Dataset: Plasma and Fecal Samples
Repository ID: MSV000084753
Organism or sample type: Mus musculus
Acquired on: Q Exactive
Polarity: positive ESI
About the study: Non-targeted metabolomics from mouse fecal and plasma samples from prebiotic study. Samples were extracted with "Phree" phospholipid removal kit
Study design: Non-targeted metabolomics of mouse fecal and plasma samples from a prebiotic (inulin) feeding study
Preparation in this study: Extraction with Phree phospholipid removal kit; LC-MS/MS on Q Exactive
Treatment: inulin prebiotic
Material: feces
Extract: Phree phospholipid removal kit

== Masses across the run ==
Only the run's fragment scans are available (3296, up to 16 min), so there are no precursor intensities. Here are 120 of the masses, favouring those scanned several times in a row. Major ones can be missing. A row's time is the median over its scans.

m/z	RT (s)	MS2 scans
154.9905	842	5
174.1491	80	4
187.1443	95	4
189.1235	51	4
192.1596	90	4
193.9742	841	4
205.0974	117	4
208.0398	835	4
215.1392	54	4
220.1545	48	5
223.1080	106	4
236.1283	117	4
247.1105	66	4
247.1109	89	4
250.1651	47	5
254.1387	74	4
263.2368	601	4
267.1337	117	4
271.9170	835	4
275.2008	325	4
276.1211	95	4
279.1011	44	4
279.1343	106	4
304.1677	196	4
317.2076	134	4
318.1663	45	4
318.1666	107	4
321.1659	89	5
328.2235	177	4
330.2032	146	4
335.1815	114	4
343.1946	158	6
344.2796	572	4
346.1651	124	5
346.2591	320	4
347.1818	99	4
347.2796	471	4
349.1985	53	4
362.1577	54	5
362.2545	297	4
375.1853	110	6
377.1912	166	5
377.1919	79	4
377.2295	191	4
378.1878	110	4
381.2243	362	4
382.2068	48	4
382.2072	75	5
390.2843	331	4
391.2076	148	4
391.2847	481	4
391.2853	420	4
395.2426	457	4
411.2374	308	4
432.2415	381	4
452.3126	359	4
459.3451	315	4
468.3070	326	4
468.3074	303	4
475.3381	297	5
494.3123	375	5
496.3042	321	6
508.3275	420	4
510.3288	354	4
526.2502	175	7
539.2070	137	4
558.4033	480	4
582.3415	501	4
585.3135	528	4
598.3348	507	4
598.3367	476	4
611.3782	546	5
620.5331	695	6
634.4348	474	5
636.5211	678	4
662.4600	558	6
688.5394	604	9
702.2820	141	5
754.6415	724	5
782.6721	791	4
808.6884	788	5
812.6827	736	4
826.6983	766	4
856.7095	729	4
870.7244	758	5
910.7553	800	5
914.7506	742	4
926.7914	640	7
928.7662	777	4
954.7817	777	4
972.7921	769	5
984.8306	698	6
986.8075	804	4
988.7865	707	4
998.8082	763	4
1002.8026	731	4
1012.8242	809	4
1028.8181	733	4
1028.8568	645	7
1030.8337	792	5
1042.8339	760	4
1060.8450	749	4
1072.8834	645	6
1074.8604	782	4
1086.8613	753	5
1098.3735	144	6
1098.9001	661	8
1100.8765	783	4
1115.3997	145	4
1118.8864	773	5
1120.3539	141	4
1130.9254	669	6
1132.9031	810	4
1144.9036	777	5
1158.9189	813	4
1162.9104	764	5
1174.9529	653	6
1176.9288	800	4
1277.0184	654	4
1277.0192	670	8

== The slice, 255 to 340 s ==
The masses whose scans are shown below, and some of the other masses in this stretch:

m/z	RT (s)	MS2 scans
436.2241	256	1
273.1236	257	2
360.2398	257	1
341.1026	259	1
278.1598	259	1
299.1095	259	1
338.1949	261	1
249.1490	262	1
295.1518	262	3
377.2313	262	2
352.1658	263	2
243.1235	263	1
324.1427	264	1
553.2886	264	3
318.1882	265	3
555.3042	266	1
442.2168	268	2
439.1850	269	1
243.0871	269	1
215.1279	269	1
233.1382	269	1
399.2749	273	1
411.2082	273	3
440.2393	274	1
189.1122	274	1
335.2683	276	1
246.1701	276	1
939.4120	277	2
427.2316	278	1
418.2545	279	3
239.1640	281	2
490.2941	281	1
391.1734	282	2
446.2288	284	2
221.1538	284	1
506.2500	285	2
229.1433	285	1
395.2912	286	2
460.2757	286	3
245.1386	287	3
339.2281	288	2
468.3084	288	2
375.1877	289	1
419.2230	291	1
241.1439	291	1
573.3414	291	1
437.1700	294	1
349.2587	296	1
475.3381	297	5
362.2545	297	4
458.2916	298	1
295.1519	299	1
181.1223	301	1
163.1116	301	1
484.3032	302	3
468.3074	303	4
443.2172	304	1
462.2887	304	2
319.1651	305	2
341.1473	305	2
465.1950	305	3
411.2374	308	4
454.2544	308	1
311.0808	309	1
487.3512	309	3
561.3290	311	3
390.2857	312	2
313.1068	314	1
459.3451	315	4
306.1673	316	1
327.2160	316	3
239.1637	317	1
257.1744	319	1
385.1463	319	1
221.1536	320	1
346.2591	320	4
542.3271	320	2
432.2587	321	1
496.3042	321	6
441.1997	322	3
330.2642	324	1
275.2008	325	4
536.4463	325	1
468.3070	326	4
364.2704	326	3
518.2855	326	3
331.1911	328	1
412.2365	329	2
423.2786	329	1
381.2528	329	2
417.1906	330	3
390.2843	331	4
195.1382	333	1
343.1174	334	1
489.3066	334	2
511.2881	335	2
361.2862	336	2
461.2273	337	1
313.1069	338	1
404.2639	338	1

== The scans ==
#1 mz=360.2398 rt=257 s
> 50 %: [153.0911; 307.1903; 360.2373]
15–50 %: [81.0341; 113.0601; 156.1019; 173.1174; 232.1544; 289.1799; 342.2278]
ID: Ion formula probably C18H34NO6+. Estimated probability 0.53.
Fragment ions: m/z 81.0341 C5H5O+; m/z 113.0601 C6H9O2+; m/z 153.0911 C9H13O2+; m/z 156.1019 C8H14NO2+; m/z 173.1174 C9H17O3+; m/z 232.1544 C11H22NO4+; m/z 289.1799 C18H25O3+; m/z 307.1903 C18H27O4+ (loss of 2 H2O + NH3); m/z 342.2278 C18H32NO5+ (loss of H2O); m/z 360.2373 precursor

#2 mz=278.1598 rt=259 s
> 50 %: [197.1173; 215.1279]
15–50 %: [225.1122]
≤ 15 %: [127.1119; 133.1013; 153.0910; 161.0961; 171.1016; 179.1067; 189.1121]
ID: Likely formula C12H20O6 ([M+NH4]+, ion C12H24NO6+). Estimated probability 0.96.
Fragment ions: m/z 127.1119 C8H15O+; m/z 133.1013 C10H13+; m/z 153.0910 C9H13O2+; m/z 161.0961 C11H13O+; m/z 171.1016 C9H15O3+; m/z 179.1067 C11H15O2+; m/z 189.1121 C9H17O4+ (loss of C3H7NO2); m/z 197.1173 C11H17O3+; m/z 215.1279 C11H19O4+ (loss of CH5NO2); m/z 225.1122 C12H17O4+ (loss of 2 H2O + NH3)
Candidates for C12H20O6 [M+NH4]+, with the chance of each: O=C(O)CCCCCCCC(=O)CC(O)C(=O)O (in silico): 0.14; 8-[(2S,4S)-2,4-dihydroxy-3-oxooxolan-2-yl]octanoic acid, O=C(O)CCCCCCCC1(O)OCC(O)C1=O: 0.09; none of these: 0.77

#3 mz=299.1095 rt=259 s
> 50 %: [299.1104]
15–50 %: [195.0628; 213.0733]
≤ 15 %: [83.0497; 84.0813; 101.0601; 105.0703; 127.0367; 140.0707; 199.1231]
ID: Likely formula C12H20O7 ([M+Na]+, ion C12H20NaO7+). A better scan would help confirm this. Estimated probability 0.84.
Fragment ions: m/z 83.0497 C5H7O+; m/z 101.0601 C5H9O2+; m/z 105.0703 C8H9+; m/z 127.0367 C4H8NaO3+; m/z 195.0628 C8H12NaO4+; m/z 213.0733 C8H14NaO5+ (loss of C4H6O2); m/z 299.1104 precursor
Candidates for C12H20O7 [M+Na]+, with the chance of each: 3R-[3R-(3R-Hydroxybutyryloxy)-butyryloxy)buteric acid, CC(O)CC(=O)OC(C)CC(=O)OC(C)CC(=O)O: 0.20; none of these: 0.80

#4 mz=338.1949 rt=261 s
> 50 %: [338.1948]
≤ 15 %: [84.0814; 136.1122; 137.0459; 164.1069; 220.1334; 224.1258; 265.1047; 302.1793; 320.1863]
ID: Ion formula probably C16H29NNaO5+. Another ion of the same compound would help confirm this. Estimated probability 0.66.
Fragment ions: m/z 84.0814 C5H10N+; m/z 136.1122 C9H14N+; m/z 164.1069 C10H14NO+; m/z 220.1334 C13H18NO2+; m/z 224.1258 C10H19NNaO3+; m/z 265.1047 C12H18NaO5+ (loss of C4H11N); m/z 338.1948 precursor

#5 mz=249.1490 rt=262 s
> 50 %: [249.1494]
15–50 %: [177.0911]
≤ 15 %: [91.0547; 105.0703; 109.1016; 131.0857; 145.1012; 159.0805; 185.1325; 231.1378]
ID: Likely formula C15H20O3 ([M+H]+, ion C15H21O3+). Estimated probability 0.84.
Fragment ions: m/z 91.0547 C7H7+; m/z 105.0703 C8H9+; m/z 109.1016 C8H13+; m/z 131.0857 C10H11+; m/z 145.1012 C11H13+; m/z 159.0805 C11H11O+ (loss of C4H10O2); m/z 177.0911 C11H13O2+ (loss of C4H8O); m/z 185.1325 C14H17+ (loss of CH2O2 + H2O); m/z 231.1378 C15H19O2+ (loss of H2O); m/z 249.1494 precursor

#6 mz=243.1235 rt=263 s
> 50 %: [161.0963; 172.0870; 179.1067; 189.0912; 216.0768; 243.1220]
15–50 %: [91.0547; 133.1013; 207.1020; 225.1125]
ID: Comes out with scan 2, and together they fit one molecule, C12H20O6, as [M+NH4]+ there and [M+H-H2O]+ here. Without that clue: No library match. No formula scored well. Mass differences fit H2O to 225.1125, 2 H2O to 207.1020, 3 H2O to 189.0912, CH2O2 + H2O to 179.1067. Small ions: 172.0870 C10H10N3+, 133.1013 C10H13+, 91.0547 C7H7+.

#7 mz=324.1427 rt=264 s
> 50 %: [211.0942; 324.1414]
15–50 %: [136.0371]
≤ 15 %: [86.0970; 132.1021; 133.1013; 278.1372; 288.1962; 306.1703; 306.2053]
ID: Ion formula probably C14H23NNaO6+. Estimated probability 0.72.
Fragment ions: m/z 86.0970 C5H12N+; m/z 132.1021 C6H14NO2+; m/z 133.1013 C10H13+; m/z 136.0371 C5H7NNaO2+; m/z 211.0942 C9H16NaO4+; m/z 278.1372 C13H21NNaO4+ (loss of CH2O2); m/z 324.1414 precursor

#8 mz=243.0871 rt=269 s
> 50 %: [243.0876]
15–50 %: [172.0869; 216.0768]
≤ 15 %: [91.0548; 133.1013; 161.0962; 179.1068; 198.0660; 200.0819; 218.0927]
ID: Level 2: lumichrome | C12H10N4O2 | [M+H]+ | Cc1cc2nc3nc(O)nc(O)c3nc2cc1C. Compound class: Organoheterocyclic compounds / Pteridines and derivatives.
Fragment ions: m/z 172.0869 C10H10N3+ (loss of C2HNO2); m/z 198.0660 C11H8N3O+ (loss of CH3NO); m/z 200.0819 C11H10N3O+ (loss of HNCO); m/z 216.0768 C11H10N3O2+ (loss of HCN); m/z 243.0876 precursor

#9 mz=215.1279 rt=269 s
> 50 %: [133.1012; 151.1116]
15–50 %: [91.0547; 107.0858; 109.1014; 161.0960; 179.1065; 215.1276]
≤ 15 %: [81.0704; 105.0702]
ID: Formula C11H18O4, ion [M+H]+. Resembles 2-Undecenedioic acid (C(=O)(O)CCCCCCCC=CC(=O)O) but not peak for peak; possibly an isomer. Shorthand FA 11:2;O2. Compound class: Lipids and lipid-like molecules / Fatty Acyls.
Fragment ions: m/z 81.0704 C6H9+; m/z 91.0547 C7H7+; m/z 105.0702 C8H9+; m/z 107.0858 C8H11+; m/z 109.1014 C8H13+; m/z 133.1012 C10H13+; m/z 151.1116 C10H15O+ (loss of CH2O2 + H2O); m/z 215.1276 precursor

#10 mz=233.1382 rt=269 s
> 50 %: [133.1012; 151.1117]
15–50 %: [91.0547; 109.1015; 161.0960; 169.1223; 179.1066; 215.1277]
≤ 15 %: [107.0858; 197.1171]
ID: Level 3: related to the [M+H]+ ion of Hydroxysebacic acid, O=C(O)CCCCCCC(O)CC(=O)O, with +CH2 (+14.0157 Da). That gives C11H20O5 ([M+H]+). Most simply one more CH2 (methylated form or homolog), position undetermined. The link is tentative.
Fragment ions: m/z 91.0547 C7H7+; m/z 107.0858 C8H11+; m/z 109.1015 C8H13+; m/z 133.1012 C10H13+; m/z 151.1117 C10H15O+; m/z 161.0960 C11H13O+; m/z 169.1223 C10H17O2+ (loss of CH2O2 + H2O); m/z 179.1066 C11H15O2+ (loss of 3 H2O); m/z 197.1171 C11H17O3+ (loss of 2 H2O); m/z 215.1277 C11H19O4+ (loss of H2O)

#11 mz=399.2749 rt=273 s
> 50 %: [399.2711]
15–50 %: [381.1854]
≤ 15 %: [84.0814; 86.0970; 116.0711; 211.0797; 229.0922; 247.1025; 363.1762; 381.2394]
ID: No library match. No formula scored well. Small ions: 116.0711 C5H10NO2+, 86.0970 C5H12N+, 84.0814 C5H10N+.

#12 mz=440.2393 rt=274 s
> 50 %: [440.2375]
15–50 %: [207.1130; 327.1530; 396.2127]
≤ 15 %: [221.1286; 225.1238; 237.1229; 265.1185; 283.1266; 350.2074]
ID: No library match. No formula scored well.

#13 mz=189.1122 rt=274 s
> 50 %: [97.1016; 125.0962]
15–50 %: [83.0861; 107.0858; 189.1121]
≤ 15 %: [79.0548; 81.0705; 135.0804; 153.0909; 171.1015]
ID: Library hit: Azelaic acid; C9H16O4; [M+H]+; O=C(O)CCCCCCCC(=O)O. Compound class: Lipids and lipid-like molecules / Fatty Acyls.
Fragment ions: m/z 79.0548 C6H7+; m/z 81.0705 C6H9+; m/z 83.0861 C6H11+; m/z 97.1016 C7H13+ (loss of C2H4O4); m/z 107.0858 C8H11+; m/z 125.0962 C8H13O+ (loss of CH2O2 + H2O); m/z 135.0804 C9H11O+ (loss of 3 H2O); m/z 153.0909 C9H13O2+ (loss of 2 H2O); m/z 171.1015 C9H15O3+ (loss of H2O); m/z 189.1121 precursor

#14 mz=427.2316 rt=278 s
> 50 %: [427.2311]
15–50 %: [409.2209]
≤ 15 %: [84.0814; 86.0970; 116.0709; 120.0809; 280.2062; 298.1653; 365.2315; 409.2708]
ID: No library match. Tentative formulas, best first: C21H32N4NaO4+ 0.18. Mass differences fit H2O to 409.2209. Small ions: 120.0809 C8H10N+, 116.0709 C5H10NO2+, 86.0970 C5H12N+, 84.0814 C5H10N+.

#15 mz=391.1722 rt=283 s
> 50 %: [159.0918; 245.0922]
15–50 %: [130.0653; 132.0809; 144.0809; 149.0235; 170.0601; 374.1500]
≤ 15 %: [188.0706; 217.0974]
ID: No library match. Tentative formulas, best first: C17H23N6O5+ 0.09. Small ions: 159.0918 C10H11N2+, 144.0809 C10H10N+, 132.0809 C9H10N+, 130.0653 C9H8N+.

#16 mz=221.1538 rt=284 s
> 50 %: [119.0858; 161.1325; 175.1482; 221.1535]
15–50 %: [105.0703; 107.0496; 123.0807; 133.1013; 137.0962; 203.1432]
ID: The ion is C14H21O2+. Estimated probability 1.00.
Fragment ions: m/z 105.0703 C8H9+; m/z 107.0496 C7H7O+; m/z 119.0858 C9H11+; m/z 123.0807 C8H11O+ (loss of C6H10O); m/z 133.1013 C10H13+ (loss of C4H8O2); m/z 137.0962 C9H13O+ (loss of C5H8O); m/z 161.1325 C12H17+ (loss of C2H4O2); m/z 175.1482 C13H19+ (loss of CH2O2); m/z 203.1432 C14H19O+ (loss of H2O); m/z 221.1535 precursor

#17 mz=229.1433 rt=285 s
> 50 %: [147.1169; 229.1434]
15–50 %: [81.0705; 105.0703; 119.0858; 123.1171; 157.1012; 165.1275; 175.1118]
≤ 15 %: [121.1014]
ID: Level 3: C12H20O4 | [M+H]+ | FA 12:2;O2 or isomer. Belongs to fatty acid.
Fragment ions: m/z 81.0705 C6H9+; m/z 105.0703 C8H9+; m/z 119.0858 C9H11+; m/z 121.1014 C9H13+; m/z 123.1171 C9H15+; m/z 147.1169 C11H15+; m/z 157.1012 C12H13+; m/z 165.1275 C11H17O+ (loss of CH2O2 + H2O); m/z 175.1118 C12H15O+ (loss of 3 H2O); m/z 229.1434 precursor

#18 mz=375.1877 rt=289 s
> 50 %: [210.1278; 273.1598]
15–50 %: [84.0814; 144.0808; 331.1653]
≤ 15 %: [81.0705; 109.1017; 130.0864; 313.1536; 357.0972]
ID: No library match. No formula scored well. Small ions: 144.0808 C10H10N+, 109.1017 C8H13+, 84.0814 C5H10N+, 81.0705 C6H9+.

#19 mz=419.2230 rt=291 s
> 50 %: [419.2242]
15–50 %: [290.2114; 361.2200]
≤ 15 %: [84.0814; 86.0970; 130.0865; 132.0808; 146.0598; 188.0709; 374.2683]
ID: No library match. No formula scored well. Small ions: 132.0808 C9H10N+, 130.0865 C6H12NO2+, 86.0970 C5H12N+, 84.0814 C5H10N+.

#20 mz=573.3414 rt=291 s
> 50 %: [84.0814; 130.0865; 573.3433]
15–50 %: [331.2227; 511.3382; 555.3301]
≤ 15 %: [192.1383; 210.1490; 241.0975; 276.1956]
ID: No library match. Tentative formulas, best first: C28H49N2O10+ 0.14. Mass differences fit H2O to 555.3301. Small ions: 84.0814 C5H10N+.

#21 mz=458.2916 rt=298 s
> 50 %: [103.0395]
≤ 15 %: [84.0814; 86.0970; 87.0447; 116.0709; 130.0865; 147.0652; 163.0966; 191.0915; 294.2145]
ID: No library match. No formula scored well. Small ions: 116.0709 C5H10NO2+, 103.0395 C4H7O3+, 87.0447 C4H7O2+, 86.0970 C5H12N+, 84.0814 C5H10N+.

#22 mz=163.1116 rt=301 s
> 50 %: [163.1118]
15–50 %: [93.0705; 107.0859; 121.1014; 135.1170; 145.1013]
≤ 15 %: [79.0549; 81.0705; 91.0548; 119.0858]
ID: The ion is C11H15O+. Estimated probability 1.00.
Fragment ions: m/z 79.0549 C6H7+ (loss of C5H8O); m/z 81.0705 C6H9+ (loss of C5H6O); m/z 91.0548 C7H7+ (loss of C4H8O); m/z 93.0705 C7H9+ (loss of C4H6O); m/z 107.0859 C8H11+ (loss of C3H4O); m/z 119.0858 C9H11+ (loss of C2H4O); m/z 121.1014 C9H13+ (loss of C2H2O); m/z 135.1170 C10H15+ (loss of CO); m/z 145.1013 C11H13+ (loss of H2O); m/z 163.1118 precursor

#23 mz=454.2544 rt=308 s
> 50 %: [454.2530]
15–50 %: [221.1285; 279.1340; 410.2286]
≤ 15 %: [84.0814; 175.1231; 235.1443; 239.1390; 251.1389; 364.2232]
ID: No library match. Tentative formulas, best first: C22H36N3O7+ 0.29. Small ions: 84.0814 C5H10N+.

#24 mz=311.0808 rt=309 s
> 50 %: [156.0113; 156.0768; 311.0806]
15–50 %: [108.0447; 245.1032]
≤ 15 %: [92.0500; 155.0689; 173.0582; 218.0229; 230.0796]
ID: Sulfadimethoxine, C12H14N4O4S, [M+H]+, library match (level 2). SMILES COc1cc(NS(=O)(=O)c2ccc(N)cc2)nc(OC)n1. (Benzenoids / Benzene and substituted derivatives).
Fragment ions: m/z 92.0500 C6H6N+ (*c1ccc(N)cc1); m/z 108.0447 C6H6NO+; m/z 156.0113 C6H6NO2S+ (*S(=O)(=O)c1ccc(N)cc1); m/z 156.0768 C6H10N3O2+ (*Nc1cc(OC)nc(OC)n1); m/z 218.0229 C6H8N3O4S+ (*S(=O)(=O)Nc1cc(OC)nc(OC)n1); m/z 245.1032 C12H13N4O2+ (loss of H2O2S); m/z 311.0806 precursor

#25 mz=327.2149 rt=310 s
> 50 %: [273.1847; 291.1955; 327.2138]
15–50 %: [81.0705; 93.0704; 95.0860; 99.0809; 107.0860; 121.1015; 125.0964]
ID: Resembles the [M+H-H2O]+ spectrum of FA 18:2;O3 (m/z 311.2217); the precursor differs by +O. That gives C18H31O5+. Treat the relationship as a lead only.
Fragment ions: m/z 81.0705 C6H9+; m/z 93.0704 C7H9+; m/z 95.0860 C7H11+; m/z 99.0809 C6H11O+; m/z 107.0860 C8H11+; m/z 121.1015 C9H13+; m/z 125.0964 C8H13O+; m/z 273.1847 C18H25O2+ (loss of 3 H2O); m/z 291.1955 C18H27O3+ (loss of 2 H2O); m/z 327.2138 precursor

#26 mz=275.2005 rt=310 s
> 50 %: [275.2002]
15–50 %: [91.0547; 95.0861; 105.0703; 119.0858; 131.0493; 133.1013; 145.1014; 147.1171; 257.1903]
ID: The ion is C18H27O2+. Estimated probability 1.00. Class: Fatty Acyls.
Fragment ions: m/z 91.0547 C7H7+; m/z 95.0861 C7H11+; m/z 105.0703 C8H9+; m/z 119.0858 C9H11+; m/z 131.0493 C9H7O+; m/z 133.1013 C10H13+; m/z 145.1014 C11H13+; m/z 147.1171 C11H15+; m/z 257.1903 C18H25O+ (loss of H2O); m/z 275.2002 precursor

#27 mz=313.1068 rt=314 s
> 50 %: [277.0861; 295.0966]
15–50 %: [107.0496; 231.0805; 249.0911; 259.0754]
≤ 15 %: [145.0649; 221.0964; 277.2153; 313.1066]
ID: The ion is C18H17O5+. Estimated probability 1.00.
Fragment ions: m/z 107.0496 C7H7O+; m/z 145.0649 C10H9O+; m/z 221.0964 C16H13O+ (loss of C2H4O4); m/z 231.0805 C17H11O+; m/z 249.0911 C17H13O2+ (loss of CH2O2 + H2O); m/z 259.0754 C18H11O2+ (loss of 3 H2O); m/z 277.0861 C18H13O3+ (loss of 2 H2O); m/z 295.0966 C18H15O4+ (loss of H2O); m/z 313.1066 precursor

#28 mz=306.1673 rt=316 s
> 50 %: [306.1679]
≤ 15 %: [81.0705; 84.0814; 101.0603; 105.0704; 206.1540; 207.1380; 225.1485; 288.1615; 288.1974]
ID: Ion formula probably C15H25NNaO4+. Estimated probability 0.55.
Fragment ions: m/z 81.0705 C6H9+; m/z 84.0814 C5H10N+; m/z 101.0603 C5H9O2+; m/z 105.0704 C8H9+; m/z 206.1540 C13H20NO+; m/z 207.1380 C13H19O2+ (loss of C2H6NNaO2); m/z 225.1485 C13H21O3+ (loss of C2H4NNaO); m/z 306.1679 precursor

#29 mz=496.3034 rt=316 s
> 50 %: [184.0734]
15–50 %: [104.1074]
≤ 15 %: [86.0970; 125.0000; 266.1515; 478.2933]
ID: [M+H]+ of PC 15:0, C23H46NO8P. Estimated probability 0.95.
Fragment ions: m/z 86.0970 C5H12N+; m/z 104.1074 C5H14NO+; m/z 125.0000 C2H6O4P+; m/z 184.0734 C5H15NO4P+; m/z 266.1515 C11H25NO4P+; m/z 478.2933 C23H45NO7P+ (loss of H2O)

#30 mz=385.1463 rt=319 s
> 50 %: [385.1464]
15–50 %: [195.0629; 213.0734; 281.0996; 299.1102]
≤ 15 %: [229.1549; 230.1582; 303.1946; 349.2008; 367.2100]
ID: [M+Na]+ of C16H26O9, probably CC(O)CC(=O)OC(C)CC(=O)OC(C)CC(=O)OC(C)CC(=O)O. Estimated probability 0.76. Class: Carboxylic acids and derivatives.
Fragment ions: m/z 195.0629 C8H12NaO4+; m/z 213.0734 C8H14NaO5+; m/z 281.0996 C12H18NaO6+; m/z 299.1102 C12H20NaO7+ (loss of C4H6O2); m/z 385.1464 precursor
Candidates for C16H26O9 [M+Na]+, with the chance of each: CC(O)CC(=O)OC(C)CC(=O)OC(C)CC(=O)OC(C)CC(=O)O: 0.76; none of these: 0.24

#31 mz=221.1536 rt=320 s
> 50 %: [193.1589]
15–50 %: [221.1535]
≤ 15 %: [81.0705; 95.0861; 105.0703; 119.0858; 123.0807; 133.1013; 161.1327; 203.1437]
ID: The ion is C14H21O2+. Estimated probability 1.00.
Fragment ions: m/z 81.0705 C6H9+; m/z 95.0861 C7H11+; m/z 105.0703 C8H9+; m/z 119.0858 C9H11+; m/z 123.0807 C8H11O+ (loss of C6H10O); m/z 133.1013 C10H13+ (loss of C4H8O2); m/z 161.1327 C12H17+ (loss of C2H4O2); m/z 193.1589 C13H21O+ (loss of CO); m/z 203.1437 C14H19O+ (loss of H2O); m/z 221.1535 precursor

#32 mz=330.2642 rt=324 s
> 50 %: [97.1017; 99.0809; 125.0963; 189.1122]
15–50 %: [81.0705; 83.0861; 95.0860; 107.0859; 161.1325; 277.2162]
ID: The ion is C18H36NO4+. Estimated probability 0.93.
Fragment ions: m/z 81.0705 C6H9+; m/z 83.0861 C6H11+; m/z 95.0860 C7H11+; m/z 97.1017 C7H13+; m/z 99.0809 C6H11O+; m/z 107.0859 C8H11+; m/z 125.0963 C8H13O+; m/z 161.1325 C12H17+; m/z 189.1122 C9H17O4+; m/z 277.2162 C18H29O2+ (loss of 2 H2O + NH3)

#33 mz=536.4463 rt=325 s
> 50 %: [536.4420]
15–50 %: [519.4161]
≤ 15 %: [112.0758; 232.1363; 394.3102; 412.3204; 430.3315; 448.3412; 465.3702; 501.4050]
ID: Likely formula C31H57N3O4 ([M+H]+, ion C31H58N3O4+). Estimated probability 0.89. Class: Steroids and steroid derivatives.
Fragment ions: m/z 112.0758 C6H10NO+; m/z 394.3102 C24H42O4+•; m/z 448.3412 C27H46NO4+ (loss of C4H12N2); m/z 465.3702 C27H49N2O4+ (loss of C4H9N); m/z 501.4050 C31H53N2O3+ (loss of H2O + NH3); m/z 519.4161 C31H55N2O4+ (loss of NH3); m/z 536.4420 precursor
Candidates for C31H57N3O4 [M+H]+, with the chance of each: CC(CCC(=O)NCCCNCCCCN)C1CCC2C3C(O)C(O)C4CC(O)CCC4(C)C3CCC12C (in silico): 0.11; Spermidine-CA, CC(CCC(=O)NCCCNCCCCN)C1CCC2C3C(O)CC4CC(O)CCC4(C)C3CC(O)C12C (in silico): 0.03; none of these: 0.86

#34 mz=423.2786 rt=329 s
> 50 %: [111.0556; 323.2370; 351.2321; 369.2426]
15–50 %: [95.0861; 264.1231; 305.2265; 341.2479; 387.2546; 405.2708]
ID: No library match. No formula scored well. Small ions: 111.0556 C5H7N2O+, 95.0861 C7H11+.

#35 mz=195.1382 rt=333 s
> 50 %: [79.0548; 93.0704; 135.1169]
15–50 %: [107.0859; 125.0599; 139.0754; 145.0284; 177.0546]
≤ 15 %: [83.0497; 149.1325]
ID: The ion is C12H19O2+. Estimated probability 1.00.
Fragment ions: m/z 79.0548 C6H7+; m/z 83.0497 C5H7O+; m/z 93.0704 C7H9+; m/z 107.0859 C8H11+ (loss of C4H8O2); m/z 125.0599 C7H9O2+ (loss of C5H10); m/z 135.1169 C10H15+ (loss of C2H4O2); m/z 139.0754 C8H11O2+ (loss of C4H8); m/z 149.1325 C11H17+ (loss of CH2O2)

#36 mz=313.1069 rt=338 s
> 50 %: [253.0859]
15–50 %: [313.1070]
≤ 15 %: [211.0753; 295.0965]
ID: Ion formula probably C18H17O5+. Estimated probability 0.63.
Fragment ions: m/z 211.0753 C14H11O2+; m/z 253.0859 C16H13O3+ (loss of C2H4O2); m/z 313.1070 precursor
Candidates for C18H16O5 [M+H]+, with the chance of each: Combretastatin D-1, O=C1CCc2ccc(O)c(c2)Oc2ccc(cc2)C2OC2CO1: 0.26; O=C1CCc2ccc(O)c(c2)Oc2cccc(c2)C2OC2CO1: 0.04; none of these: 0.70

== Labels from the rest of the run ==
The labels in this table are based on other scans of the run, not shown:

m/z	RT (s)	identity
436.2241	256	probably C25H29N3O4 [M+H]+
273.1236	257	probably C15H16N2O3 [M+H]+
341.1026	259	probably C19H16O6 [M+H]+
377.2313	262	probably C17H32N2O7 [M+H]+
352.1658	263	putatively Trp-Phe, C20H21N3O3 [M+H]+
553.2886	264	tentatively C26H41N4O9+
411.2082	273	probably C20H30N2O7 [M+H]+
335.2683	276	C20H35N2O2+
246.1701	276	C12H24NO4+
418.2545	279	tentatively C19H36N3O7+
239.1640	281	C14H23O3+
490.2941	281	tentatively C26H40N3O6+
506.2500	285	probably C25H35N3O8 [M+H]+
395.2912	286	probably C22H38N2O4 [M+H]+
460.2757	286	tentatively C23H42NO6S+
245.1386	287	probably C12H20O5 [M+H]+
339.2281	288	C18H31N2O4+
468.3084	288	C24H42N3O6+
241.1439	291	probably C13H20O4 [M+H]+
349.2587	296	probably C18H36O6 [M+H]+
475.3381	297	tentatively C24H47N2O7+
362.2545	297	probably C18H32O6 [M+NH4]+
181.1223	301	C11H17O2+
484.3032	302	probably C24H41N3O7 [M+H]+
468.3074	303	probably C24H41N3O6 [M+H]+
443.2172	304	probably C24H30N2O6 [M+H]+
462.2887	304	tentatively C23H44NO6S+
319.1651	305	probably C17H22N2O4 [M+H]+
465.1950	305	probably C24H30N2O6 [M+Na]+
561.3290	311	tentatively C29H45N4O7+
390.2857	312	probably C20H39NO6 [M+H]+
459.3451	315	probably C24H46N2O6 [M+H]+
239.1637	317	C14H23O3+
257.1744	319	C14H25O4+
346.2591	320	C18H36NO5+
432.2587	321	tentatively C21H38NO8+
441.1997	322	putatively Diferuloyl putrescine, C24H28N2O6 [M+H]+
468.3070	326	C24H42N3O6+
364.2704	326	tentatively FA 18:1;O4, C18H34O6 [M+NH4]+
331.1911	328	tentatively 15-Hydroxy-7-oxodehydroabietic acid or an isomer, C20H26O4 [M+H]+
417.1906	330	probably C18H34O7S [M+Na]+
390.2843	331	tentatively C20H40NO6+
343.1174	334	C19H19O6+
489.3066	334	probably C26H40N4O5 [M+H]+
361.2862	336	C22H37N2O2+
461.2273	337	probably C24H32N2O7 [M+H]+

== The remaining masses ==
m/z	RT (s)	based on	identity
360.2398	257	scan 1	tentatively C18H34NO6+
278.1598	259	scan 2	probably C12H20O6 [M+NH4]+
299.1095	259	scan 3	probably C12H20O7 [M+Na]+
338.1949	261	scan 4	tentatively C16H29NNaO5+
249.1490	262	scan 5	probably C15H20O3 [M+H]+
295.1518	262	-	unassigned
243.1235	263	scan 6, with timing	probably [M+H-H2O]+ of the molecule that gives 278.1598 (C12H20O6)
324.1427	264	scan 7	tentatively C14H23NNaO6+
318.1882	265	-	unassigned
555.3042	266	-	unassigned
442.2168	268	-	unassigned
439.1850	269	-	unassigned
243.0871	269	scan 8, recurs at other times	putatively lumichrome, C12H10N4O2 [M+H]+ (perhaps background, or a peak's tail)
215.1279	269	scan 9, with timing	tentatively 2-Undecenedioic acid or an isomer, C11H18O4 [M+H]+, though it may just be [M+H-H2O]+ of the molecule that gives 233.1382 (C11H20O5)
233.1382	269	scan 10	probably C11H20O5 [M+H]+
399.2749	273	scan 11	unassigned
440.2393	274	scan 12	unassigned
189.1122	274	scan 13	putatively Azelaic acid, C9H16O4 [M+H]+
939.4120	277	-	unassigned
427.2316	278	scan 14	unassigned
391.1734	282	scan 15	unassigned
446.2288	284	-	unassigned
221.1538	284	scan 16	C14H21O2+
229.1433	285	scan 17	tentatively FA 12:2;O2 or an isomer, C12H20O4 [M+H]+
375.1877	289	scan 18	unassigned
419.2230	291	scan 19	unassigned
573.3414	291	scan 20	unassigned
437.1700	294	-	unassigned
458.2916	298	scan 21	unassigned
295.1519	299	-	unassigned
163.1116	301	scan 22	C11H15O+
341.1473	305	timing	probably [M+Na]+ of the molecule that gives 319.1651 (C17H22N2O4)
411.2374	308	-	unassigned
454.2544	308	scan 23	unassigned
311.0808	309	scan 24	putatively Sulfadimethoxine, C12H14N4O4S [M+H]+, often an added standard
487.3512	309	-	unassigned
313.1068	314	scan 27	C18H17O5+
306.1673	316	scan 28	tentatively C15H25NNaO4+
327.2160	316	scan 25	C18H31O5+
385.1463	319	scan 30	likely CC(O)CC(=O)OC(C)CC(=O)OC(C)CC(=O)OC(C)CC(=O)O, C16H26O9 [M+Na]+
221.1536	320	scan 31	C14H21O2+
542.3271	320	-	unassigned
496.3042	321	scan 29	PC 15:0, C23H46NO8P [M+H]+
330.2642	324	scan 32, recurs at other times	C18H36NO4+ (perhaps background, or a peak's tail)
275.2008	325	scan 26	C18H27O2+
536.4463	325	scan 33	probably C31H57N3O4 [M+H]+
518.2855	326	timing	probably [M+Na]+ of the molecule that gives 496.3042 (PC 15:0)
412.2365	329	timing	probably [M+NH4]+ of the molecule that gives 417.1906 (C18H34O7S)
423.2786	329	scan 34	unassigned
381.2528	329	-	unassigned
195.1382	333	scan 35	C12H19O2+
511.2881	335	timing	probably [M+Na]+ of the molecule that gives 489.3066 (C26H40N4O5)
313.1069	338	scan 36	tentatively C18H17O5+
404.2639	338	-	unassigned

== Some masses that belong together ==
- At 259 s, 2 masses probably come from one molecule, C12H20O6: 278.1598 [M+NH4]+ and 243.1235 [M+H-H2O]+.
- At 305 s, 2 masses probably come from one molecule, C17H22N2O4: 319.1651 [M+H]+ and 341.1473 [M+Na]+.
- At 321 s, 2 masses probably come from one molecule, PC 15:0 (C23H46NO8P): 496.3042 [M+H]+ and 518.2855 [M+Na]+.
- At 330 s, 2 masses probably come from one molecule, C18H34O7S: 417.1906 [M+Na]+ and 412.2365 [M+NH4]+.
- At 334 s, 2 masses probably come from one molecule, C26H40N4O5: 489.3066 [M+H]+ and 511.2881 [M+Na]+.